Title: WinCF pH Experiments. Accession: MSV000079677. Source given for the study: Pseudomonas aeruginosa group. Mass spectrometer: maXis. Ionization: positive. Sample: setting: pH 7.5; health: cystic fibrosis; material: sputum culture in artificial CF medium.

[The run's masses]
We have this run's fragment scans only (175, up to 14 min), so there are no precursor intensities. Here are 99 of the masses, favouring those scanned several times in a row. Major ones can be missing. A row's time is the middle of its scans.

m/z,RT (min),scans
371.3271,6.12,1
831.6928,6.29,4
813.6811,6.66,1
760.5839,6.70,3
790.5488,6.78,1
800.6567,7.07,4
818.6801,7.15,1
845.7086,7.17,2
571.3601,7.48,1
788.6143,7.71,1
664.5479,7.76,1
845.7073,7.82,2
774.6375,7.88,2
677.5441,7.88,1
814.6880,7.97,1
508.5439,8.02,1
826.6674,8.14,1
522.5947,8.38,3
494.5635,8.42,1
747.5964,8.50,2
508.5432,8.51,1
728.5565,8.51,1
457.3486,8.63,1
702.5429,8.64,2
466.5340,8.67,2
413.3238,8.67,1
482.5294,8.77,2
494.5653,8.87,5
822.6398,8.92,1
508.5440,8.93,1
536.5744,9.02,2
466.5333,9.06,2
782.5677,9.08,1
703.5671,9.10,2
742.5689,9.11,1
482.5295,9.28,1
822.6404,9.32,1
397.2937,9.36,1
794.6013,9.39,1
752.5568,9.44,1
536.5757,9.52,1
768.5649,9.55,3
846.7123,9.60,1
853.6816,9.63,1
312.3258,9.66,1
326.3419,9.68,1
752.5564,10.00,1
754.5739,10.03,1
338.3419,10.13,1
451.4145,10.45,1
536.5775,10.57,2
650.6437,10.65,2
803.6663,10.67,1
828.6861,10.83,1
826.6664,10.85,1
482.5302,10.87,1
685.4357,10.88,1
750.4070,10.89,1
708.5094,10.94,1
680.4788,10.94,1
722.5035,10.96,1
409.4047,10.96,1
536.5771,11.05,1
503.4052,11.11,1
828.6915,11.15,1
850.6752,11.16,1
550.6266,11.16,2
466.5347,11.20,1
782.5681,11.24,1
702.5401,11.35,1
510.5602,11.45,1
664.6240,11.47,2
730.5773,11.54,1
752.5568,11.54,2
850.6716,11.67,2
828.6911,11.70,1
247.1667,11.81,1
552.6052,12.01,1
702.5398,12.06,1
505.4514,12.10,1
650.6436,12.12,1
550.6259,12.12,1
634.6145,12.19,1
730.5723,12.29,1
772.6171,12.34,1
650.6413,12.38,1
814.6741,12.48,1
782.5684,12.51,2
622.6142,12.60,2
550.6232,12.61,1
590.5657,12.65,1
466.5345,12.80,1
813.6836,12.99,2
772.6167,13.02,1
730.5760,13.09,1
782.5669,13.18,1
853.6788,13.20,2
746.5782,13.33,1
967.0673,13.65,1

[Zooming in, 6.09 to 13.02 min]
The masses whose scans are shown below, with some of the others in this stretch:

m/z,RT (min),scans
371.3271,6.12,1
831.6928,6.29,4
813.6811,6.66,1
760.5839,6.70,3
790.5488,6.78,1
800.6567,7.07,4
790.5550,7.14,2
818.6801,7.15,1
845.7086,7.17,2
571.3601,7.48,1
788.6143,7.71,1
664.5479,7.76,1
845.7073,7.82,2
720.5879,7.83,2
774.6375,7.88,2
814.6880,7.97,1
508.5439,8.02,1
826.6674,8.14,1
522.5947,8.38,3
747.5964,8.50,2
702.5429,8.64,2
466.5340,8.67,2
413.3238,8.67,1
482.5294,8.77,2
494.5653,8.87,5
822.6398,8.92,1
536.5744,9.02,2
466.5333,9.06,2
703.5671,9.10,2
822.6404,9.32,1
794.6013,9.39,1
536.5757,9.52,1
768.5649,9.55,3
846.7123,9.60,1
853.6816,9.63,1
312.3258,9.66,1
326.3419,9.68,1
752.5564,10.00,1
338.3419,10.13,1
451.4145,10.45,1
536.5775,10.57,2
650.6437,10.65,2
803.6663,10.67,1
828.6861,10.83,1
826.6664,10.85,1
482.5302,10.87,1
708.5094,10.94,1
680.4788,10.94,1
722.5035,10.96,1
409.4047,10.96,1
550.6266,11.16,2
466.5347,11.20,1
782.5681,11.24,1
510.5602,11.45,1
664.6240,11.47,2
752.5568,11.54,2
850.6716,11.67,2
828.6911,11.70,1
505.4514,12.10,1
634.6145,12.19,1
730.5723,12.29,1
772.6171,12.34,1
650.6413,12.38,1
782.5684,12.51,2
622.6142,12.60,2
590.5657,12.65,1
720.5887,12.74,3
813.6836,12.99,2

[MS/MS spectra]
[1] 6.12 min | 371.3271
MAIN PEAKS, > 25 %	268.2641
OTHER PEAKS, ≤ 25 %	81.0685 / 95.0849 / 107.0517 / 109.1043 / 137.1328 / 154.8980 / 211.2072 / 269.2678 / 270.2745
Composition C21H43N2O3+; not identified further. Estimated probability 0.99.
Fragment ions: 268.2641 = C17H34NO+ (C4H9NO2 lost); 137.1328 = C10H17+; 95.0849 = C7H11+

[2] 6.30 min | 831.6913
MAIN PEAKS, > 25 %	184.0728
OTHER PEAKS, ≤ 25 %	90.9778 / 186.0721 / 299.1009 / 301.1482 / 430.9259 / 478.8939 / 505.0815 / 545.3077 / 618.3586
Tentative composition C47H96N2O7P+. A better scan would help confirm this. Much of the strong signal is not assigned to this ion.

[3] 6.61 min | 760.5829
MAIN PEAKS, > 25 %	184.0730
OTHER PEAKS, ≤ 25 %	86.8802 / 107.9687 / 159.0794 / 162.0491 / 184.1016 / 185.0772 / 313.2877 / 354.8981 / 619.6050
[M+H]+ of PC 34:1, C42H82NO8P (rule-based lipid annotation).
Fragment ions: 619.6050 = C41H79O3+ (CH4NO5P lost); 313.2877 = C23H37+; 159.0794 = C11H11O+

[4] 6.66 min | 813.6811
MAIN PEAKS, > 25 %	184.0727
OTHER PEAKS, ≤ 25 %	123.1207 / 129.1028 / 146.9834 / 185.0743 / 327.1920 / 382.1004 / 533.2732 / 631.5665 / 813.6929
C47H94N2O6P+; most likely C47H93N2O6P as [M+H]+. No structure assigned. Estimated probability 0.74. Class: Sphingolipids.
Fragment ions: 813.6929 = C47H94N2O6P+ precursor; 146.9834 = C4H4O4P+; 129.1028 = C6H13N2O+

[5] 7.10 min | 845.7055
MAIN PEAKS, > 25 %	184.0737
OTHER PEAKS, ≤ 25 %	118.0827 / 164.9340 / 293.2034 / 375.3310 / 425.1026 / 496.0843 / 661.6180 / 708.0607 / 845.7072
Tentatively the lipid PC O-40:2 (C48H94NO7P, [M+NH4]+). A better scan would help confirm this. Estimated probability 0.67.
Fragment ions: 845.7072 = C48H98N2O7P+ precursor; 661.6180 = C46H79NO+•

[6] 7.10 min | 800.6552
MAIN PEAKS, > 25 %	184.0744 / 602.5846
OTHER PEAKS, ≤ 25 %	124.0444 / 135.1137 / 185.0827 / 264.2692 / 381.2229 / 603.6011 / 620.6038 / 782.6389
Lipid: PC O-38:2 (C46H90NO7P, [M+H]+).
Fragment ions: 782.6389 = C46H89NO6P+ (H2O lost); 602.5846 = C40H76NO2+ (C6H15O5P lost); 264.2692 = C18H34N+; 185.0827 = C12H11NO+•

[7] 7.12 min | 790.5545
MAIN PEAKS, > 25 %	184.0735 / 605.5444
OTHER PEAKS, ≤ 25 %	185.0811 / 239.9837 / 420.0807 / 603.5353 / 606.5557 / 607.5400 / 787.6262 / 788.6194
Tentatively the lipid PS 36:1 (C42H80NO10P, [M+H]+). Estimated probability 0.57.
Fragment ions: 607.5400 = C35H76O5P+ (C7H5NO5 lost); 606.5557 = C35H77NO4P+ (C7H4O6 lost); 603.5353 = C39H71O4+ (C3H10NO6P lost); 185.0811 = C9H13O4+

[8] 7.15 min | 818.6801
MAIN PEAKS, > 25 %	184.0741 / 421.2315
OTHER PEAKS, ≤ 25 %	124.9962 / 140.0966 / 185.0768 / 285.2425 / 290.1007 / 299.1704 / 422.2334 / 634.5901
Tentatively the lipid PC O-38:2 (C46H90NO7P, [M+NH4]+). The selected precursor is its M+1 isotope peak. Estimated probability 0.50.

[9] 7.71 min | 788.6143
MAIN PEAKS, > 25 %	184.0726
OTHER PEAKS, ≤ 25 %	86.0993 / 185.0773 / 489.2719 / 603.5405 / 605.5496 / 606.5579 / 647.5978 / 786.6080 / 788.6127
Level 3: PC 36:1 | C44H86NO8P | [M+H]+.
Fragment ions: 788.6127 = C44H87NO8P+ precursor; 605.5496 = C39H73O4+ (C5H14NO4P lost)

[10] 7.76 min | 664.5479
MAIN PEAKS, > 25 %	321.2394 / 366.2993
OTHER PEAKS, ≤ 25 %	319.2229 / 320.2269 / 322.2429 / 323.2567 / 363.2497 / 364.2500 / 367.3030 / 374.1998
Tentative composition C40H74NO6+. A better scan would help confirm this. Estimated probability 0.78.
Fragment ions: 366.2993 = C22H40NO3+; 364.2500 = C21H34NO4+; 323.2567 = C20H35O3+

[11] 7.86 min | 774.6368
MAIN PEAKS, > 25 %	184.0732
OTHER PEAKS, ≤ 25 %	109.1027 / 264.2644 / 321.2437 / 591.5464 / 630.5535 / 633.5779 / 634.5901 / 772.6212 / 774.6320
Level 3: PC O-36:1 | C44H88NO7P | [M+H]+.
Fragment ions: 774.6320 = C44H89NO7P+ precursor; 634.5901 = C37H81NO4P+ (C7H8O3 lost); 633.5779 = C41H77O4+; 630.5535 = C37H77NO4P+ (C7H12O3 lost); 321.2437 = C20H33O3+

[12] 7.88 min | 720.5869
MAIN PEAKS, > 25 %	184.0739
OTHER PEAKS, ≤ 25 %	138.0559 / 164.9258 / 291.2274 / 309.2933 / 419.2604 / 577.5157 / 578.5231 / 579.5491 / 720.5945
[M+H]+ of PC O-32:0, C40H82NO7P (rule-based lipid annotation).
Fragment ions: 720.5945 = C40H83NO7P+ precursor; 578.5231 = C33H73NO4P+ (C7H10O3 lost); 577.5157 = C37H69O4+

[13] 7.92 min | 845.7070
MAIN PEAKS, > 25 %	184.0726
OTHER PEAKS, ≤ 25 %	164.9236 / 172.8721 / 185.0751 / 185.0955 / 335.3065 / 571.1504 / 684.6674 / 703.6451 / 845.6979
Tentatively the lipid PC O-40:2 (C48H94NO7P, [M+NH4]+). A better scan would help confirm this. Estimated probability 0.70.
Fragment ions: 684.6674 = C46H86NO2+; 185.0955 = C13H13O+

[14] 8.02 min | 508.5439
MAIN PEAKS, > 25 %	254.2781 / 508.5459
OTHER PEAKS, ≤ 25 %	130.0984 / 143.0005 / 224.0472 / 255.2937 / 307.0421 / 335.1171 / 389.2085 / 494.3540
Tentative composition C34H70NO+. A better scan would help confirm this. Much of the strong signal is not assigned to this ion.

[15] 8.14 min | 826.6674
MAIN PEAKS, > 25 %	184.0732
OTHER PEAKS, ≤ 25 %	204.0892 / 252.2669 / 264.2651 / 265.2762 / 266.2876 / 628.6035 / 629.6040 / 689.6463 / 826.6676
Lipid: PC O-40:3 (C48H92NO7P, [M+H]+).
Fragment ions: 826.6676 = C48H93NO7P+ precursor; 689.6463 = C45H85O4+ (C3H8NO3P lost); 628.6035 = C42H78NO2+ (C6H15O5P lost); 252.2669 = C17H34N+

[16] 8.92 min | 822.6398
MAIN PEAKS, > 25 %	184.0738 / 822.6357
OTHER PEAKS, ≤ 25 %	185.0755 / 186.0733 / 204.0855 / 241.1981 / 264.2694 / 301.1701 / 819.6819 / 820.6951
Level 3: PC O-40:5 | C48H88NO7P | [M+H]+.
Fragment ions: 822.6357 = C48H89NO7P+ precursor; 264.2694 = C18H34N+

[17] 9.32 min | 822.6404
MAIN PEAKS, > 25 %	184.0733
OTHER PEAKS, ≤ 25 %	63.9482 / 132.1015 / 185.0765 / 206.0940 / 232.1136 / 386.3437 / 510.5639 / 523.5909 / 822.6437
Lipid: PC O-40:5 (C48H88NO7P, [M+H]+).
Fragment ions: 822.6437 = C48H89NO7P+ precursor; 386.3437 = C26H44NO+; 206.0940 = C8H17NO3P+; 132.1015 = C6H14NO2+

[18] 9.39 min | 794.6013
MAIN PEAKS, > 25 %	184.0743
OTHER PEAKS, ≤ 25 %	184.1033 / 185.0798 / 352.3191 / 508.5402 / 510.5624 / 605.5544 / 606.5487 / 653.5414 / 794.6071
Lipid: PC O-38:5 (C46H84NO7P, [M+H]+).
Fragment ions: 794.6071 = C46H85NO7P+ precursor; 605.5544 = C42H71NO+•; 510.5624 = C34H72NO+; 352.3191 = C22H42NO2+

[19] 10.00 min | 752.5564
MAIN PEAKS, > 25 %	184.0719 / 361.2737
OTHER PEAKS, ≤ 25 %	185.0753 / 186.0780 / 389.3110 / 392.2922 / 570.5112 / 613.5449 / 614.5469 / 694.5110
Tentative composition C43H79NO7P+. Estimated probability 0.74. Class: Glycerophospholipids.
Fragment ions: 361.2737 = C23H37O3+

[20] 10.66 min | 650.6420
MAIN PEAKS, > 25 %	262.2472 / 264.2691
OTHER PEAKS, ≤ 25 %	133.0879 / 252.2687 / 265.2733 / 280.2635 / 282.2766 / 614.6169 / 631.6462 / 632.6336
Level 3: Cer 18:1;O2/24:0 | C42H83NO3 | [M+H]+.
Fragment ions: 632.6336 = C42H82NO2+ (H2O lost); 280.2635 = C18H34NO+; 264.2691 = C18H34N+; 252.2687 = C17H34N+

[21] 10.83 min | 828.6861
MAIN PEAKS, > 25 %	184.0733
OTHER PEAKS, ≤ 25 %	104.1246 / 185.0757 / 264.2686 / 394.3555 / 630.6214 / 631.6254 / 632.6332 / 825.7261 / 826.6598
ether phosphatidylcholine; PC O-40:2; C48H94NO7P; [M+H]+. Only the total of carbons and double bonds is known.
Fragment ions: 632.6332 = C42H82NO2+ (C6H13O5P lost); 264.2686 = C18H34N+

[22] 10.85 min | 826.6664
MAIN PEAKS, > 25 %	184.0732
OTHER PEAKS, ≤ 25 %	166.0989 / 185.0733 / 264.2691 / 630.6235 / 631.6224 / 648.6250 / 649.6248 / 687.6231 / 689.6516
Lipid: PC O-40:3 (C48H92NO7P, [M+H]+).
Fragment ions: 649.6248 = C46H81O+; 648.6250 = C42H82NO3+ (C6H11O4P lost); 264.2691 = C18H34N+

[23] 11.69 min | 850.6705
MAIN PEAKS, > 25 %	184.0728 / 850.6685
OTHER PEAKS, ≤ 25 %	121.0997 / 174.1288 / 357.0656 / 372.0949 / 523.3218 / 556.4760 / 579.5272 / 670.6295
[M+H]+ of PC O-42:5, C50H92NO7P (rule-based lipid annotation).

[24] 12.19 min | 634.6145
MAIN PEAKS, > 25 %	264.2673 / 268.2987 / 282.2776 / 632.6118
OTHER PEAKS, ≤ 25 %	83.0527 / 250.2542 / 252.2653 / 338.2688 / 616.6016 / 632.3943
ceramide; Cer 18:1;O2/23:1; C41H79NO3; [M+H]+.
Fragment ions: 616.6016 = C41H78NO2+ (H2O lost); 338.2688 = C20H36NO3+; 282.2776 = C18H36NO+; 268.2987 = C18H38N+; 264.2673 = C18H34N+; 250.2542 = C17H32N+

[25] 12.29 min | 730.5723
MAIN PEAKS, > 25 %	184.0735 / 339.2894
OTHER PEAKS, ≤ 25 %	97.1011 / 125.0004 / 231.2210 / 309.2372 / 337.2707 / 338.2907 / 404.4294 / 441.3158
Composition C41H81NO7P+; not identified further. Estimated probability 0.90.
Fragment ions: 339.2894 = C21H39O3+; 125.0004 = C2H6O4P+; 97.1011 = C7H13+

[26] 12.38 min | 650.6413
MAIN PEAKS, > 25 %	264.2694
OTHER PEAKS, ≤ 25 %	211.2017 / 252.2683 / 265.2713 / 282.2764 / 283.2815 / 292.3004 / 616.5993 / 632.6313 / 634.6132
The fragments point to ceramide: Cer 18:1;O2/24:0, C42H83NO3, [M+H]+.
Fragment ions: 634.6132 = C41H80NO3+ (CH4 lost); 632.6313 = C42H82NO2+ (H2O lost); 616.5993 = C41H78NO2+; 292.3004 = C20H38N+; 264.2694 = C18H34N+; 252.2683 = C17H34N+

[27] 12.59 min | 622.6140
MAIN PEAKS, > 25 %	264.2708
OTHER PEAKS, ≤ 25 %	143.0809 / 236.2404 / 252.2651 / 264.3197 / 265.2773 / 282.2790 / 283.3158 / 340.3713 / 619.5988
Lipid: Cer 18:1;O2/22:0 (C40H79NO3, [M+H]+).
Fragment ions: 282.2790 = C18H36NO+

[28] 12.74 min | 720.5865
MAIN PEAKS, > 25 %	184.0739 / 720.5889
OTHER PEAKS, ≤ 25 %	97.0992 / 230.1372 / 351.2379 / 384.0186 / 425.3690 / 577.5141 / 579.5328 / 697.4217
Level 3: PC O-32:0 | C40H82NO7P | [M+H]+.
Fragment ions: 720.5889 = C40H83NO7P+ precursor; 579.5328 = C37H71O4+; 230.1372 = C11H20NO4+

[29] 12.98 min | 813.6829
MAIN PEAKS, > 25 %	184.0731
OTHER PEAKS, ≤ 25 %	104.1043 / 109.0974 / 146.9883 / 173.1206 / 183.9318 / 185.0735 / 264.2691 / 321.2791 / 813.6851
sphingomyelin; SM 42:2;O2; C47H93N2O6P; [M+H]+. Sum composition; the individual chains are not resolved.
Fragment ions: 813.6851 = C47H94N2O6P+ precursor; 321.2791 = C21H37O2+; 264.2691 = C18H34N+

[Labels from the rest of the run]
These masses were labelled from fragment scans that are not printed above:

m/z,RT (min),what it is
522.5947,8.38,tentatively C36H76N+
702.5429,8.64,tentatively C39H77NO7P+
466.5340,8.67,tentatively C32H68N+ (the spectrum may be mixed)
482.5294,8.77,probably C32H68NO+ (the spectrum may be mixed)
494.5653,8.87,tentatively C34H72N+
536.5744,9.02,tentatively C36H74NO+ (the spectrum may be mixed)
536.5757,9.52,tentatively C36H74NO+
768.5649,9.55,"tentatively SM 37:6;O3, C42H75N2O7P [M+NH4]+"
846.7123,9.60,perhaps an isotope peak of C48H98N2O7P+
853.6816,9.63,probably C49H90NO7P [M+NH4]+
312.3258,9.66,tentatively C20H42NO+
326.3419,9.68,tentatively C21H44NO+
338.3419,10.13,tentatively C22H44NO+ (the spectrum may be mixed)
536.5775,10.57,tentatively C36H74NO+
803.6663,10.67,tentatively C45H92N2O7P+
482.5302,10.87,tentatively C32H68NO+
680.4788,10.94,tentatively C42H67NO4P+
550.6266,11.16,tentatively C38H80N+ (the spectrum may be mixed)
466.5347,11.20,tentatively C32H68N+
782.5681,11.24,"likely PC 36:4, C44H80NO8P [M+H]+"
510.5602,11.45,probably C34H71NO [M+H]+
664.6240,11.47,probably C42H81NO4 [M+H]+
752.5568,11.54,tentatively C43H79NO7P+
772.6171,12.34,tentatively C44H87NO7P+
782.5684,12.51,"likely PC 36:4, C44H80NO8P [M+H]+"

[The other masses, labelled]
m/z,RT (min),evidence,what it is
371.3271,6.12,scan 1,C21H43N2O3+
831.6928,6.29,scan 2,tentatively C47H96N2O7P+ (the spectrum may be mixed)
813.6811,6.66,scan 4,probably C47H93N2O6P [M+H]+
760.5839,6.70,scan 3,"PC 34:1, C42H82NO8P [M+H]+"
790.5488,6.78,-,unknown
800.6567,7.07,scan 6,"PC O-38:2, C46H90NO7P [M+H]+"
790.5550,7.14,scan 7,"tentatively PS 36:1, C42H80NO10P [M+H]+"
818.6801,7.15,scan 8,perhaps an isotope peak of C46H94N2O7P+
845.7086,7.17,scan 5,"tentatively PC O-40:2, C48H94NO7P [M+NH4]+"
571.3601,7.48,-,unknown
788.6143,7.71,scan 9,"PC 36:1, C44H86NO8P [M+H]+"
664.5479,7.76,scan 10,tentatively C40H74NO6+
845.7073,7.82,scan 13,"tentatively PC O-40:2, C48H94NO7P [M+NH4]+"
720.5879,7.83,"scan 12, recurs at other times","PC O-32:0, C40H82NO7P [M+H]+ (perhaps background, or a peak's tail)"
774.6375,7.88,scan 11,"PC O-36:1, C44H88NO7P [M+H]+"
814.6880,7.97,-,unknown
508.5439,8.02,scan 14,tentatively C34H70NO+ (the spectrum may be mixed)
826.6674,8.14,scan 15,"PC O-40:3, C48H92NO7P [M+H]+"
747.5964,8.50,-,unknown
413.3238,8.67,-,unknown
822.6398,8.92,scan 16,"PC O-40:5, C48H88NO7P [M+H]+"
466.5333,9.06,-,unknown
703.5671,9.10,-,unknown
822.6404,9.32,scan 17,"PC O-40:5, C48H88NO7P [M+H]+"
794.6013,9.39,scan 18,"PC O-38:5, C46H84NO7P [M+H]+"
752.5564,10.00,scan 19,tentatively C43H79NO7P+
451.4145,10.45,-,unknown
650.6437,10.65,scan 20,"Cer 18:1;O2/24:0, C42H83NO3 [M+H]+"
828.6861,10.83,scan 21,"PC O-40:2, C48H94NO7P [M+H]+"
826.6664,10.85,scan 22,"PC O-40:3, C48H92NO7P [M+H]+"
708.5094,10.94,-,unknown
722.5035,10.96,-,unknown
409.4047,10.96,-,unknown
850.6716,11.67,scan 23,"PC O-42:5, C50H92NO7P [M+H]+"
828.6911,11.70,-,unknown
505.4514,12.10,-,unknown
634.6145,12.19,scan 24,"Cer 18:1;O2/23:1, C41H79NO3 [M+H]+"
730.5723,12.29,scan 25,C41H81NO7P+
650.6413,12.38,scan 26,"Cer 18:1;O2/24:0, C42H83NO3 [M+H]+"
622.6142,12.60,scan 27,"Cer 18:1;O2/22:0, C40H79NO3 [M+H]+"
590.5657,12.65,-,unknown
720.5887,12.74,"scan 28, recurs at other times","PC O-32:0, C40H82NO7P [M+H]+ (perhaps background, or a peak's tail)"
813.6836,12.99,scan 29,"SM 42:2;O2, C47H93N2O6P [M+H]+"